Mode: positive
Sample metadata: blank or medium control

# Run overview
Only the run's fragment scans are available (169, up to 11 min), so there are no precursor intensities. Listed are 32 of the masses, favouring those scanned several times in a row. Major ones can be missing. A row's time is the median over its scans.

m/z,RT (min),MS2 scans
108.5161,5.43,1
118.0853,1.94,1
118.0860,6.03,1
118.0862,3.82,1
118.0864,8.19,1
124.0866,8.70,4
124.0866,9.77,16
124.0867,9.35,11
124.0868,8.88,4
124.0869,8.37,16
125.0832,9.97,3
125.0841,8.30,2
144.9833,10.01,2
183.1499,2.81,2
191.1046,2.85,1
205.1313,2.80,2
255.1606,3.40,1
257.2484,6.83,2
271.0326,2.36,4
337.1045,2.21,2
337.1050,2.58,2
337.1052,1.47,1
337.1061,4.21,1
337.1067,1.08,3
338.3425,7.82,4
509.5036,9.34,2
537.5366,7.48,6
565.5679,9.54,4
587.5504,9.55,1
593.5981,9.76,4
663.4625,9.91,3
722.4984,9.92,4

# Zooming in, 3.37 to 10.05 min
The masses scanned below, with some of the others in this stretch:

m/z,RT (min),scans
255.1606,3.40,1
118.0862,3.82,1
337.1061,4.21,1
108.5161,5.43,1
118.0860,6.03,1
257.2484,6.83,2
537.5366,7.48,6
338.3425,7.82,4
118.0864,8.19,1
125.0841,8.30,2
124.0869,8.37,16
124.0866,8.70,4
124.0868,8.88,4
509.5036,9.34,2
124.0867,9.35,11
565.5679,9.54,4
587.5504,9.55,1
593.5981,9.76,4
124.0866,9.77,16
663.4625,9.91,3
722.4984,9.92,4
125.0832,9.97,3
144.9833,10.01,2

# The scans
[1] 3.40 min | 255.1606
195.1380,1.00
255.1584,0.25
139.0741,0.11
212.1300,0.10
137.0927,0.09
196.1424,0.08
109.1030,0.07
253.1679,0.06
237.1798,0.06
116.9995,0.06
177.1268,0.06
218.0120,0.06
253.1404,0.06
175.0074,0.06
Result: C14H23O4+; most likely C14H22O4 as [M+H]+. No structure assigned. A better scan would help confirm this.
Fragment ions:
  139.0741 C8H11O2+
  177.1268 C12H17O+
  195.1380 C12H19O2+
  255.1584 precursor

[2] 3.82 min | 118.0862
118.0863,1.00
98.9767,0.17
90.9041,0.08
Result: Ion formula probably C5H12NO2+. A better scan would help confirm this.

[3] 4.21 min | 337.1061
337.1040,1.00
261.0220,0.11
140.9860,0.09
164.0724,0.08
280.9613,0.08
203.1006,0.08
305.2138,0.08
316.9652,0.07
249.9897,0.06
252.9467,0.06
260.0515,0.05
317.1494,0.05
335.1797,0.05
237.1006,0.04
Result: Ion formula probably C18H18NaO5+. Another ion of the same compound would help confirm this.

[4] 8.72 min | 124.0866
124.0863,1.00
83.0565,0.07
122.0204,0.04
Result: Ion formula C6H10N3+; adduct and structure open. A better scan would help confirm this.

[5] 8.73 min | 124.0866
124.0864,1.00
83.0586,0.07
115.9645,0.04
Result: Ion formula C6H10N3+; adduct and structure open. A better scan would help confirm this.

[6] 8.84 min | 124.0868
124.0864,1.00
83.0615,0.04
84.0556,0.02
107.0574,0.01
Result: Ion formula C6H10N3+; adduct and structure open. A better scan would help confirm this.

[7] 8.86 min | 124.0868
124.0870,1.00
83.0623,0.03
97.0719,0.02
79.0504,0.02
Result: Ion formula C6H10N3+; adduct and structure open.

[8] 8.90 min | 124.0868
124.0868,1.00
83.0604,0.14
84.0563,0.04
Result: Ion formula C6H10N3+; adduct and structure open. A better scan would help confirm this.
Fragment ions:
  83.0604 C4H7N2+
  84.0563 C3H6N3+
  124.0868 precursor

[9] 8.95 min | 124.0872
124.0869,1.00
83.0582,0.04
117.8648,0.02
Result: Ion formula C6H10N3+; adduct and structure open. A better scan would help confirm this.

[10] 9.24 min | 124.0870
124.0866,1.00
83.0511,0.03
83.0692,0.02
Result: Ion formula C6H10N3+; adduct and structure open. A better scan would help confirm this.

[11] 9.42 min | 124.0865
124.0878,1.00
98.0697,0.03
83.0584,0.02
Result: Ion formula C6H10N3+; adduct and structure open. A better scan would help confirm this.

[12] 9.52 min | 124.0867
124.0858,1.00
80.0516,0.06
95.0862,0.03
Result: Ion formula C6H10N3+; adduct and structure open. A better scan would help confirm this.

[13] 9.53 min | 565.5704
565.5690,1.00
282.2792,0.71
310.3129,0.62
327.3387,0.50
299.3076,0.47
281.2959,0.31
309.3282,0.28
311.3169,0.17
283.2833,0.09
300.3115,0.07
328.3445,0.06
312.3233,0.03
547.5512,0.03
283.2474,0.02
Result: Likely N-[2-(hexadecanoylamino)ethyl]octadecanamide, CCCCCCCCCCCCCCCCCC(=O)NCCNC(=O)CCCCCCCCCCCCCCC or a close isomer (C36H72N2O2, [M+H]+).
Fragment ions:
  281.2959 C18H37N2+
  282.2792 C18H36NO+
  309.3282 C20H41N2+
  327.3387 C20H43N2O+
  565.5690 precursor

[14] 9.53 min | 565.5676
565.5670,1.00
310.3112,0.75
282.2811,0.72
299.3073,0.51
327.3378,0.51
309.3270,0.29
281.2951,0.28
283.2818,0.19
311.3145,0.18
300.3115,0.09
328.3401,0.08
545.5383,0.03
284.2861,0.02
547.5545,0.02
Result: Likely N-[2-(hexadecanoylamino)ethyl]octadecanamide, CCCCCCCCCCCCCCCCCC(=O)NCCNC(=O)CCCCCCCCCCCCCCC or a close isomer (C36H72N2O2, [M+H]+).
Fragment ions:
  281.2951 C18H37N2+
  299.3073 C18H39N2O+
  309.3270 C20H41N2+
  310.3112 C20H40NO+
  327.3378 C20H43N2O+

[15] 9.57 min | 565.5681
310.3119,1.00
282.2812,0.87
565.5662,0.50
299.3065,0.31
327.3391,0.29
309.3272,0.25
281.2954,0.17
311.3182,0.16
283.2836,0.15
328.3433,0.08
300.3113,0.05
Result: Likely N-[2-(hexadecanoylamino)ethyl]octadecanamide, CCCCCCCCCCCCCCCCCC(=O)NCCNC(=O)CCCCCCCCCCCCCCC or a close isomer (C36H72N2O2, [M+H]+).
Fragment ions:
  281.2954 C18H37N2+
  299.3065 C18H39N2O+
  309.3272 C20H41N2+
  310.3119 C20H40NO+
  565.5662 precursor

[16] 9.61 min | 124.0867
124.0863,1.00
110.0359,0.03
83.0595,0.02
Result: Ion formula C6H10N3+; adduct and structure open. A better scan would help confirm this.

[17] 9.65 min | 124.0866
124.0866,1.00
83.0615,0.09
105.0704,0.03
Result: Ion formula C6H10N3+; adduct and structure open. A better scan would help confirm this.

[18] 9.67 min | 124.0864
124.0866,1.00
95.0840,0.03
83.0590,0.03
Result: Ion formula C6H10N3+; adduct and structure open. A better scan would help confirm this.

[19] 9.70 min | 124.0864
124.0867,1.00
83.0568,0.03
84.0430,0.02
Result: Ion formula C6H10N3+; adduct and structure open. A better scan would help confirm this.

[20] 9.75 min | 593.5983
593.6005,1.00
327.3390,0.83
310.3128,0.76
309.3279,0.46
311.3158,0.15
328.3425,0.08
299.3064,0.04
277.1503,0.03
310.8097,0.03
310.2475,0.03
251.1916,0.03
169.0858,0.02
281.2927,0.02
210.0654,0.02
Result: Ion formula C38H77N2O2+; adduct and structure open. A better scan would help confirm this.

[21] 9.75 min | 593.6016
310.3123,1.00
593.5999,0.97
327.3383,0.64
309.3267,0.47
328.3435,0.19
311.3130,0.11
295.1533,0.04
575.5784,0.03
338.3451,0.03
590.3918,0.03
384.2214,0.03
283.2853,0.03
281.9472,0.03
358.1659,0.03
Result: Likely CCCCCCCCCCCCCCCCCC(=O)NCCNC(=O)CCCCCCCCCCCCCCCCC or a close isomer (C38H76N2O2, [M+H]+). Class: Fatty Acyls.
Fragment ions:
  309.3267 C20H41N2+
  310.3123 C20H40NO+
  327.3383 C20H43N2O+
  593.5999 precursor

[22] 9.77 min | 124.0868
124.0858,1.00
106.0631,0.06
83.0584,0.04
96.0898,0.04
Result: Ion formula probably C6H10N3+.

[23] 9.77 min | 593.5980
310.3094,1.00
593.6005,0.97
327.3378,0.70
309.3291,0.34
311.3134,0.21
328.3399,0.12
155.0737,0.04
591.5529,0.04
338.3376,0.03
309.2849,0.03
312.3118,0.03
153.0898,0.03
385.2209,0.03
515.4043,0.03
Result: Tentatively CCCCCCCCCCCCCCCCCC(=O)NCCNC(=O)CCCCCCCCCCCCCCCCC or a related isomer (C38H76N2O2, [M+H]+). A better scan would help confirm this.
Fragment ions:
  310.3094 C20H40NO+
  327.3378 C20H43N2O+
  593.6005 precursor

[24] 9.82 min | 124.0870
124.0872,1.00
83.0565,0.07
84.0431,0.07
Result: Ion formula C6H10N3+; adduct and structure open. A better scan would help confirm this.

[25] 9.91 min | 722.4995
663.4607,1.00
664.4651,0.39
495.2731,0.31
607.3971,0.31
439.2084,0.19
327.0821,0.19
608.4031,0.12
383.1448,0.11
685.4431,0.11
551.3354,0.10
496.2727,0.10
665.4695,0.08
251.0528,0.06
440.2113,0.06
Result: Ranked ion formulas (unconfirmed): C44H68NO7+, score 0.14.

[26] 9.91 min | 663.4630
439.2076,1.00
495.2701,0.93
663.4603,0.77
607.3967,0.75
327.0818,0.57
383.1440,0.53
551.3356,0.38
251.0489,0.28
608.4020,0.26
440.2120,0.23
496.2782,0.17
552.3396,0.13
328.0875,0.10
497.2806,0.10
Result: Losses from the precursor: C4H8 to 607.3967. Ranked ion formulas (unconfirmed): C35H68O9P+, score 0.13.

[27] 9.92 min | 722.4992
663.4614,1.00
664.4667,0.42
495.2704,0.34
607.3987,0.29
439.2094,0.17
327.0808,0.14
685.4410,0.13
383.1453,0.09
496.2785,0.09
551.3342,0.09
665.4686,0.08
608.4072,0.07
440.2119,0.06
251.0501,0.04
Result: Ranked ion formulas (unconfirmed): C44H68NO7+, score 0.14.

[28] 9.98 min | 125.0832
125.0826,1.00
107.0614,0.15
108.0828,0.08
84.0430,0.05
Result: Ion formula probably C5H9N4+. A better scan would help confirm this.

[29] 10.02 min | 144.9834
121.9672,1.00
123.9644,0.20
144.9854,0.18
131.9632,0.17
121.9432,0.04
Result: Ion formula probably C5H2N2NaS+. This spectrum alone may not be enough to confirm it. Much of the strong signal is not assigned to this ion.

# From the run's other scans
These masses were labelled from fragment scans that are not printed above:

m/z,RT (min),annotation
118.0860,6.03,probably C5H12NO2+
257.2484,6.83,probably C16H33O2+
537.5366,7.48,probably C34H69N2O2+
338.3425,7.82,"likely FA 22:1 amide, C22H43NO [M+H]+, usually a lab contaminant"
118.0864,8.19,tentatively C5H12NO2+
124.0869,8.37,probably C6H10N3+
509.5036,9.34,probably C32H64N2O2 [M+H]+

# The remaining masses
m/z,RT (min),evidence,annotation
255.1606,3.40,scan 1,probably C14H22O4 [M+H]+
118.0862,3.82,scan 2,tentatively C5H12NO2+
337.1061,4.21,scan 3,tentatively C18H18NaO5+
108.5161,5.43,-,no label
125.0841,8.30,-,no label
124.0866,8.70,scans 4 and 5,probably C6H10N3+
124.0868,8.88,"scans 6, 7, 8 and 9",probably C6H10N3+
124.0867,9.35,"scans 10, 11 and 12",probably C6H10N3+
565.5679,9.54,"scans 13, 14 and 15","likely N-[2-(hexadecanoylamino)ethyl]octadecanamide or an isomer, C36H72N2O2 [M+H]+, usually a lab contaminant"
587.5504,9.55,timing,"probably [M+Na]+ of the molecule that gives 565.5679 (likely N-[2-(hexadecanoylamino)ethyl]octadecanamide or an isomer), usually a lab contaminant"
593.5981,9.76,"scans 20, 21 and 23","likely CCCCCCCCCCCCCCCCCC(=O)NCCNC(=O)CCCCCCCCCCCCCCCCC or an isomer, C38H76N2O2 [M+H]+, usually a lab contaminant"
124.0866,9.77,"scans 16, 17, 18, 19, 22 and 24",probably C6H10N3+
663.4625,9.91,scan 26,no label
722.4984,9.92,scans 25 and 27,no label
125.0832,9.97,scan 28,tentatively C5H9N4+
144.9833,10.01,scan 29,tentatively C5H2N2NaS+ (the spectrum may be mixed)

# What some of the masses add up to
- At 9.54 min, 2 masses probably come from one molecule, likely N-[2-(hexadecanoylamino)ethyl]octadecanamide or an isomer (C36H72N2O2), usually a lab contaminant: 565.5679 [M+H]+ and 587.5504 [M+Na]+.